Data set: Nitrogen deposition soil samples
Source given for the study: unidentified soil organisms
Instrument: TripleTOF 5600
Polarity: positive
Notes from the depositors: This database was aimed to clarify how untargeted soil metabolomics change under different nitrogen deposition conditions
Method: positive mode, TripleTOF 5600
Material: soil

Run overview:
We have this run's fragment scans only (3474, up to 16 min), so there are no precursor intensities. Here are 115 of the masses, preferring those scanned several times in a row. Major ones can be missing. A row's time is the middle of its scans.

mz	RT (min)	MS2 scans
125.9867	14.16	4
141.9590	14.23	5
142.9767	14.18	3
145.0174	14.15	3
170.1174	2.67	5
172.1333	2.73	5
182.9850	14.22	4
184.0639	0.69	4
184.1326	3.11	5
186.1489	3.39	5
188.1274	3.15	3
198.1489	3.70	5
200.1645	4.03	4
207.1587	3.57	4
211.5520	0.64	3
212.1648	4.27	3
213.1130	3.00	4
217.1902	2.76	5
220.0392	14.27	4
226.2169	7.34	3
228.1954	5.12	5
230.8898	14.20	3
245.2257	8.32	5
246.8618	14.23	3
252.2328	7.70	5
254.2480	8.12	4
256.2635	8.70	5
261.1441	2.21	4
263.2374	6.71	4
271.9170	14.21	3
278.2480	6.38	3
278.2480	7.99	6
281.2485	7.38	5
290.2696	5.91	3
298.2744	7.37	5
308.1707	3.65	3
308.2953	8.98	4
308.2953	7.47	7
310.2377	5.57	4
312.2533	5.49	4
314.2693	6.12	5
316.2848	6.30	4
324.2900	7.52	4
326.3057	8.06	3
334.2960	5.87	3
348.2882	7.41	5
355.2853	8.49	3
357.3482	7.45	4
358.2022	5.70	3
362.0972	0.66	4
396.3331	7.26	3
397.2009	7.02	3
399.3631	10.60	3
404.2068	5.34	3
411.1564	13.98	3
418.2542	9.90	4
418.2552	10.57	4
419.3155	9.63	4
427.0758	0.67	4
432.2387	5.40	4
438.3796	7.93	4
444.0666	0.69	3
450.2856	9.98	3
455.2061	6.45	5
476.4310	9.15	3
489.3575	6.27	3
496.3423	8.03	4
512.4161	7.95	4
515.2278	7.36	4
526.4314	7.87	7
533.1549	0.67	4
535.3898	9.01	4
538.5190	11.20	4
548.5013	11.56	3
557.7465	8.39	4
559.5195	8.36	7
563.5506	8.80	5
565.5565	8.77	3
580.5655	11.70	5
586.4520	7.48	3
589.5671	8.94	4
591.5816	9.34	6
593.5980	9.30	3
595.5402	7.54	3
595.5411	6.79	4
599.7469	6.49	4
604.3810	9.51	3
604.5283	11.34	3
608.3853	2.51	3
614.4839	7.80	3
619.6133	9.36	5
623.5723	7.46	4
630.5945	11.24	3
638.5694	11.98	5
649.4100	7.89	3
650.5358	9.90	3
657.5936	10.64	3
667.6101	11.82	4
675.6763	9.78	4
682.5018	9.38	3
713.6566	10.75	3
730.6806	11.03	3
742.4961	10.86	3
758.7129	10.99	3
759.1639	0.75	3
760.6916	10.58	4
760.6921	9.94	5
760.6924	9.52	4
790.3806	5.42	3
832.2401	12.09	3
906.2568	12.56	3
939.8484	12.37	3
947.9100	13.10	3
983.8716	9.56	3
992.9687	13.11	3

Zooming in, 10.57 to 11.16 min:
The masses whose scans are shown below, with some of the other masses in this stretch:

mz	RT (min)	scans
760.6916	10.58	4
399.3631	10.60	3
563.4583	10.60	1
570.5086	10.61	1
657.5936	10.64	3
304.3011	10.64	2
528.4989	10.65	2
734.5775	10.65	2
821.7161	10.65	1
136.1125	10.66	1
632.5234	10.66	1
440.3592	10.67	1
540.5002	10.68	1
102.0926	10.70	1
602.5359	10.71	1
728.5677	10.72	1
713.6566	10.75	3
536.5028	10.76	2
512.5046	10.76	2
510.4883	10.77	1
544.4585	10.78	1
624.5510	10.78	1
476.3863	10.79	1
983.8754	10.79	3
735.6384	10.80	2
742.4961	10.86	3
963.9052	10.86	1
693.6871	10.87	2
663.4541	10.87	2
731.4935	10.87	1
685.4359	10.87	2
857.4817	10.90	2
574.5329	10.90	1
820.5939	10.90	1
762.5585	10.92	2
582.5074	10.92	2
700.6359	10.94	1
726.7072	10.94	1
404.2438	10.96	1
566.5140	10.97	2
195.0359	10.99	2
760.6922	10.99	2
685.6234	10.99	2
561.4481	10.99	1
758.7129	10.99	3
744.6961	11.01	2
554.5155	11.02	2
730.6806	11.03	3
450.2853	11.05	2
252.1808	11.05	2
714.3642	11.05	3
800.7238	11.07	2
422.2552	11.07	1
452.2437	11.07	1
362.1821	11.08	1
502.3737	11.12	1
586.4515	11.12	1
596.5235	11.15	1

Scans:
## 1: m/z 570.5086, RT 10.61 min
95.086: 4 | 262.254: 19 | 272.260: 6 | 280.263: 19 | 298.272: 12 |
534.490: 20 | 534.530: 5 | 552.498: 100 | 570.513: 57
Ion formula C34H68NO5+; adduct and structure open. Likely class: Sphingolipids.
Annotated peaks: 570.513: precursor | 552.498: C34H66NO4+ (H2O lost) | 534.490: C34H64NO3+ (2 H2O lost) | 298.272: C18H36NO2+ | 280.263: C18H34NO+ | 272.260: C16H34NO2+ | 262.254: C18H32N+ | 95.086: C7H11+

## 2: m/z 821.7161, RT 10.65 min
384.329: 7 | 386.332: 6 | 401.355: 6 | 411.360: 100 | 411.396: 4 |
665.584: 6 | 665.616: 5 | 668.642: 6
Tentative composition C58H93O2+.
Annotated peaks: 411.396: C30H51+ | 411.360: C29H47O+

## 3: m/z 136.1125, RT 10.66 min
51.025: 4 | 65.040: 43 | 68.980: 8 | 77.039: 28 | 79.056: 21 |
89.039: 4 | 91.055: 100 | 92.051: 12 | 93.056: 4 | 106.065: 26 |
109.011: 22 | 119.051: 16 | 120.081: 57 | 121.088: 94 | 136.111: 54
Ion formula C9H14N+; adduct and structure open.
Annotated peaks: 136.111: precursor | 121.088: C8H11N+• | 120.081: C8H10N+ (CH4 lost) | 106.065: C7H8N+ (C2H6 lost) | 91.055: C7H7+ (C2H7N lost) | 77.039: C6H5+ (C3H9N lost)

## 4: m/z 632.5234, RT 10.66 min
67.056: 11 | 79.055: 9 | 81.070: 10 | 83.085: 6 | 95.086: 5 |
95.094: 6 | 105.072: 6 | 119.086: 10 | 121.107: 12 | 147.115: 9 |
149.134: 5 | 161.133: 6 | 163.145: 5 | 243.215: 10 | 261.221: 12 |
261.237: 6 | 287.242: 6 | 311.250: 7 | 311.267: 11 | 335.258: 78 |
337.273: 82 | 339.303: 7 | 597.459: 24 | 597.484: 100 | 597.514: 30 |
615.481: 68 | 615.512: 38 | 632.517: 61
Precursor ion composition C39H70NO5+; no structure assigned.
Annotated peaks: 597.514: C39H67NO3+• | 597.484: C39H65O4+ (H2O + NH3 lost) | 339.303: C25H39+ | 337.273: C21H37O3+ | 335.258: C21H35O3+ | 261.221: C18H29O+ | 161.133: C12H17+ | 119.086: C9H11+ | 95.086: C7H11+ | 83.085: C6H11+ | 81.070: C6H9+ | 79.055: C6H7+

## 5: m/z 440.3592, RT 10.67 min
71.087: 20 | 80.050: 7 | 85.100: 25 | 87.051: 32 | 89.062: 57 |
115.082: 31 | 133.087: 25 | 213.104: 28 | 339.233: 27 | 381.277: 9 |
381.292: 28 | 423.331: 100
Tentative composition C22H50NO7+. This spectrum alone may not be enough to confirm it. Some main peaks are unassigned, so the spectrum may be mixed.

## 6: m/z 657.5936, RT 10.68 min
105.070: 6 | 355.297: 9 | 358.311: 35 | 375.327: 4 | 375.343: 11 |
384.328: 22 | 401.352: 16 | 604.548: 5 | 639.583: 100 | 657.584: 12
C42H77N2O3+; most likely C42H76N2O3 as [M+H]+. No structure assigned. Likely class: Fatty Acyls.
Annotated peaks: 639.583: C42H75N2O2+ (H2O lost) | 604.548: C42H70NO+ (2 H2O + NH3 lost) | 401.352: C26H45N2O+ | 384.328: C26H42NO+ | 375.327: C25H43O2+ | 358.311: C24H40NO+ | 105.070: C8H9+

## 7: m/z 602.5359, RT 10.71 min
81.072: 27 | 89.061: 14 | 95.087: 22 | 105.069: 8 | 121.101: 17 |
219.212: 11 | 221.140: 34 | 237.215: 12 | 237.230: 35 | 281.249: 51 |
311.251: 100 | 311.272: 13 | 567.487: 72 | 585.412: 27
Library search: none. Formula: undetermined. By mass alone: 121.101 C9H13+, 95.087 C7H11+.

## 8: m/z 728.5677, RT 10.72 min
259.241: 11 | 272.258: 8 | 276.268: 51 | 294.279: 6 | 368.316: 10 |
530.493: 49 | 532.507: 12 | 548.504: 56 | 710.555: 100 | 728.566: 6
C41H78NO9+; most likely C41H77NO9 as [M+H]+. No structure assigned. Likely class: Sphingolipids.
Annotated peaks: 728.566: precursor | 710.555: C41H76NO8+ (H2O lost) | 548.504: C35H66NO3+ | 532.507: C35H66NO2+ | 530.493: C35H64NO2+ | 368.316: C22H42NO3+ | 294.279: C19H36NO+ | 276.268: C19H34N+ | 272.258: C16H34NO2+ | 259.241: C19H31+

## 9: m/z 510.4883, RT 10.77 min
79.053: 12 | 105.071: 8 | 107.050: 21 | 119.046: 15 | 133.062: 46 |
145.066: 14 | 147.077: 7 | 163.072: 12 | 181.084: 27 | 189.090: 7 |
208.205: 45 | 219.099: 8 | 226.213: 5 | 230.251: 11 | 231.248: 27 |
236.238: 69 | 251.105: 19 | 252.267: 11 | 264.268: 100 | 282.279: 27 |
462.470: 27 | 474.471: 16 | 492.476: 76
Lipid: Cer 32:1;O2 (C32H63NO3, [M+H]+).
Annotated peaks: 492.476: C32H62NO2+ (H2O lost) | 462.470: C31H60NO+ (CH4O2 lost) | 282.279: C18H36NO+ | 264.268: C18H34N+ | 252.267: C17H34N+ | 236.238: C16H30N+ | 208.205: C14H26N+ | 105.071: C8H9+ | 79.053: C6H7+

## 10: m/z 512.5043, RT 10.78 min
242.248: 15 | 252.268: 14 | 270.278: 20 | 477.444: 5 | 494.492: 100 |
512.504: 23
C32H66NO3+; most likely C32H65NO3 as [M+H]+. No structure assigned. Likely class: Sphingolipids.
Annotated peaks: 512.504: precursor | 494.492: C32H64NO2+ (H2O lost) | 270.278: C17H36NO+ | 252.268: C17H34N+ | 242.248: C15H32NO+

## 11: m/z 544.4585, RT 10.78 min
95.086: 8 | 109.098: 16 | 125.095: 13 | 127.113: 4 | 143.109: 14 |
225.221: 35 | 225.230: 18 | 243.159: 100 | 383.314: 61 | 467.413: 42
Tentative composition C31H62NO6+.
Annotated peaks: 467.413: C29H55O4+ (C2H7NO2 lost) | 383.314: C23H43O4+ | 243.159: C13H23O4+ | 225.221: C15H29O+ | 127.113: C8H15O+ | 125.095: C8H13O+ | 95.086: C7H11+

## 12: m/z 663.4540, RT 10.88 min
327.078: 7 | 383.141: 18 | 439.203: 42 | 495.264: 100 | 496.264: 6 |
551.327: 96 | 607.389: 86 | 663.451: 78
Neutral formula C42H63O4P ([M+H]+); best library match Tris(2,4-di-tert-butylphenyl)phosphate, SMILES C(C)(C)(C)c1ccc(OP(=O)(Oc2ccc(C(C)(C)C)cc2C(C)(C)C)Oc2ccc(C(C)(C)C)cc2C(C)(C)C)c(C(C)(C)C)c1. Compound class: Organic phosphoric acids and derivatives.
Annotated peaks: 663.451: precursor | 607.389: C38H56O4P+ (C4H8 lost) | 551.327: C34H48O4P+ | 495.264: C30H40O4P+ | 439.203: C26H32O4P+ | 383.141: C22H24O4P+

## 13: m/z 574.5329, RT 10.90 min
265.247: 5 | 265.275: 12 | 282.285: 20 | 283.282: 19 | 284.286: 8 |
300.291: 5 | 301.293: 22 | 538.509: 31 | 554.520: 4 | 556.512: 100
Tentative composition C34H70NO5+. The selected precursor is its M+2 isotope peak.

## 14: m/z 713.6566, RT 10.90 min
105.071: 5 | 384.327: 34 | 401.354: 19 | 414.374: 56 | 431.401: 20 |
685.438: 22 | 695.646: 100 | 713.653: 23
Tentative composition C46H85N2O3+.
Annotated peaks: 713.653: precursor | 695.646: C46H83N2O2+ (H2O lost) | 431.401: C28H51N2O+ | 414.374: C28H48NO+ | 401.354: C26H45N2O+ | 384.327: C26H42NO+ | 105.071: C8H9+

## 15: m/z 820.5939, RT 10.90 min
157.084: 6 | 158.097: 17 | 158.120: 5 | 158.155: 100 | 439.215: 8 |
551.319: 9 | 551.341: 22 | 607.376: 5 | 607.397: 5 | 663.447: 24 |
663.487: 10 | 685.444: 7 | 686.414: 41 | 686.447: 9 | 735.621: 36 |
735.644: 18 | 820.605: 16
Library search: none. Formula: undetermined. By mass alone: 158.155 C9H20NO+, 158.097 C11H12N+.

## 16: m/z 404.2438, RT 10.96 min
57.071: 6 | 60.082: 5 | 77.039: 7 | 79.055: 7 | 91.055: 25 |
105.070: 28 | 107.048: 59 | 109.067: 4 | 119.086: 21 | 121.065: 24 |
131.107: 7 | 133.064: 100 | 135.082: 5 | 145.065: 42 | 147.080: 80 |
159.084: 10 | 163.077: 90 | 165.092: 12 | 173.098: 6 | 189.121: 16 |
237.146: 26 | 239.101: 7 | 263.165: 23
Ion formula C23H34NO5+; adduct and structure open.
Annotated peaks: 263.165: C16H23O3+ | 165.092: C10H13O2+ | 163.077: C10H11O2+ | 147.080: C10H11O+ | 145.065: C10H9O+ | 135.082: C9H11O+ | 133.064: C9H9O+ | 131.107: C7H15O2+ | 121.065: C8H9O+ | 119.086: C9H11+ | 107.048: C7H7O+ | 105.070: C8H9+ | 91.055: C7H7+ | 79.055: C6H7+ | 77.039: C6H5+ | 60.082: C3H10N+

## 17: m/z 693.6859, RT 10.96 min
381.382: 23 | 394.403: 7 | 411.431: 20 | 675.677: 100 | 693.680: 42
Tentative composition C44H89N2O3+.
Annotated peaks: 693.680: precursor | 675.677: C44H87N2O2+ (H2O lost) | 411.431: C26H55N2O+ | 394.403: C26H52NO+ | 381.382: C24H49N2O+

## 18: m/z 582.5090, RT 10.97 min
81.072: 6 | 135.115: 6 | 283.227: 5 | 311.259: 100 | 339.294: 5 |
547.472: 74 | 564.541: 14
The fragments point to diacylglycerol: DG 16:1_16:1, C35H64O5, [M+NH4]+. Double-bond positions are not determined.
Annotated peaks: 547.472: C35H63O4+ (H2O + NH3 lost) | 311.259: C19H35O3+ | 283.227: C17H31O3+

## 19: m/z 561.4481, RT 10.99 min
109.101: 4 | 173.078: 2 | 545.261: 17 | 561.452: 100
Tentative composition C33H62NaO5+. Another ion of the same compound would help confirm this.

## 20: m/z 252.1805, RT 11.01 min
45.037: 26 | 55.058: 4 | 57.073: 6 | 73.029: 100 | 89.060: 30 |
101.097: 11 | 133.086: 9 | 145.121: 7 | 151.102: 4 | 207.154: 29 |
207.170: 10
Ion formula C11H26NO5+; adduct and structure open. Another ion of the same compound would help confirm this.
Annotated peaks: 133.086: C6H13O3+ | 101.097: C6H13O+ | 89.060: C4H9O2+ | 73.029: C3H5O2+

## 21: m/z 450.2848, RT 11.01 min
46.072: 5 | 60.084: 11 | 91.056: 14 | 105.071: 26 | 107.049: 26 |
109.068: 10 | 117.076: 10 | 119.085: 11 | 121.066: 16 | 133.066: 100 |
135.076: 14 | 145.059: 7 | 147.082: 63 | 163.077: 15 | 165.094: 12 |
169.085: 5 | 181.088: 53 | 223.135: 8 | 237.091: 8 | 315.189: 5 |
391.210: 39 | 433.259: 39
Ion formula C25H40NO6+; adduct and structure open. Likely class: Benzene and substituted derivatives.
Annotated peaks: 433.259: C25H37O6+ (NH3 lost) | 391.210: C22H31O6+ (C3H9N lost) | 237.091: C16H13O2+ | 181.088: C13H11N+• | 169.085: C9H13O3+ | 163.077: C10H11O2+ | 133.066: C9H9O+ | 121.066: C8H9O+ | 119.085: C9H11+ | 107.049: C7H7O+ | 105.071: C8H9+

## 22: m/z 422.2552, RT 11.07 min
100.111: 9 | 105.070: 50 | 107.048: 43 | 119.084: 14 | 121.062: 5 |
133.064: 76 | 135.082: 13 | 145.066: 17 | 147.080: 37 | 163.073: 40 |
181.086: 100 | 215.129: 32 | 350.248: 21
C23H36NO6+; most likely C23H32O6 as [M+NH4]+. No structure assigned.
Annotated peaks: 350.248: C21H34O4+• | 215.129: C11H19O4+ | 181.086: C10H13O3+ | 147.080: C10H11O+ | 133.064: C9H9O+ | 119.084: C9H11+ | 107.048: C7H7O+ | 105.070: C8H9+

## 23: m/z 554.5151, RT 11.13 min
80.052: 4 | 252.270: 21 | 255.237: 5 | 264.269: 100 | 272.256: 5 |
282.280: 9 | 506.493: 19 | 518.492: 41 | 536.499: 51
C34H68NO4+; most likely C34H67NO4 as [M+H]+. No structure assigned. Likely class: Organooxygen compounds.
Annotated peaks: 518.492: C34H64NO2+ (2 H2O lost) | 506.493: C33H64NO2+ (CH4O2 lost) | 282.280: C18H36NO+ | 264.269: C18H34N+ | 252.270: C17H34N+

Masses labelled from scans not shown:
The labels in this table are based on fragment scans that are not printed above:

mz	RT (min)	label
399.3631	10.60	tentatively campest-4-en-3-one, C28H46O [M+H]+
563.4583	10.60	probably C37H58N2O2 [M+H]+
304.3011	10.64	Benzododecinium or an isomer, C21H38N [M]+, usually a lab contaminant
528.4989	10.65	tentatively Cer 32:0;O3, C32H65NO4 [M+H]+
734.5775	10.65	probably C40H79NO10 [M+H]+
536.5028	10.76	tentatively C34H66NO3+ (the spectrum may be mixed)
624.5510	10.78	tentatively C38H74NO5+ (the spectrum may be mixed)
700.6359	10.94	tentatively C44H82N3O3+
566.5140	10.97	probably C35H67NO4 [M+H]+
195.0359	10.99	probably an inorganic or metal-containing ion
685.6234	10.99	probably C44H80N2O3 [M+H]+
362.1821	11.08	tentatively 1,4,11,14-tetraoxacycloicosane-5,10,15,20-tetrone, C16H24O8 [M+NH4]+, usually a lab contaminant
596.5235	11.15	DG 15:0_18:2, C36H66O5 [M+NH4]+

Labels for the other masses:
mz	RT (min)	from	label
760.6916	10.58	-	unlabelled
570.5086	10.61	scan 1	C34H68NO5+
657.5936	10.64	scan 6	probably C42H76N2O3 [M+H]+
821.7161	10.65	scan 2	tentatively C58H93O2+
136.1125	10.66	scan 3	C9H14N+
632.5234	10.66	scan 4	C39H70NO5+
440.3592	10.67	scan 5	tentatively C22H50NO7+ (the spectrum may be mixed)
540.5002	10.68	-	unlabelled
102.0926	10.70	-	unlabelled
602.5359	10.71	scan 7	unlabelled
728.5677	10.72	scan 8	probably C41H77NO9 [M+H]+
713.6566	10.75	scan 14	tentatively C46H85N2O3+
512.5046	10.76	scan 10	probably C32H65NO3 [M+H]+
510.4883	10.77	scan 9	Cer 32:1;O2, C32H63NO3 [M+H]+
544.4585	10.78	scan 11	tentatively C31H62NO6+
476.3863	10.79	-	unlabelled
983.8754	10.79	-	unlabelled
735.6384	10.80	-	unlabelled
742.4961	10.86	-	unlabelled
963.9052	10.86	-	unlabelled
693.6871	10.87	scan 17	tentatively C44H89N2O3+
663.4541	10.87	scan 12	putatively Tris(2,4-di-tert-butylphenyl)phosphate, C42H63O4P [M+H]+, usually a lab contaminant
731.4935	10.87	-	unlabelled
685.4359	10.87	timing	probably [M+Na]+ of the molecule that gives 663.4541 (putatively Tris(2,4-di-tert-butylphenyl)phosphate), usually a lab contaminant
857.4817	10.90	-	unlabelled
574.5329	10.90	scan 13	perhaps an isotope peak of C34H70NO5+
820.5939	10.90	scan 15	unlabelled
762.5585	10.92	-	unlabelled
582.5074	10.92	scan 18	DG 16:1_16:1, C35H64O5 [M+NH4]+
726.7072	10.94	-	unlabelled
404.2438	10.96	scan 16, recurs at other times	C23H34NO5+ (perhaps background, or a peak's tail)
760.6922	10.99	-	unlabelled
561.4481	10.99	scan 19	tentatively C33H62NaO5+
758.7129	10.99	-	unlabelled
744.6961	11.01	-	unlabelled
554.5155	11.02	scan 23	probably C34H67NO4 [M+H]+
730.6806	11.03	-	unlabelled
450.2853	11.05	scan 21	C25H40NO6+
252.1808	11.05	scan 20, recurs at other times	probably C11H26NO5+ (perhaps background, or a peak's tail)
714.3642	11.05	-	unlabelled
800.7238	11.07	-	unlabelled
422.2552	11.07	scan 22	probably C23H32O6 [M+NH4]+
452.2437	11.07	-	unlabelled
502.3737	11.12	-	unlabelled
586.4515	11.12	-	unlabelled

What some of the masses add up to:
- At 10.87 min, 2 masses probably come from one molecule, putatively Tris(2,4-di-tert-butylphenyl)phosphate (C42H63O4P), usually a lab contaminant: 663.4541 [M+H]+ and 685.4359 [M+Na]+.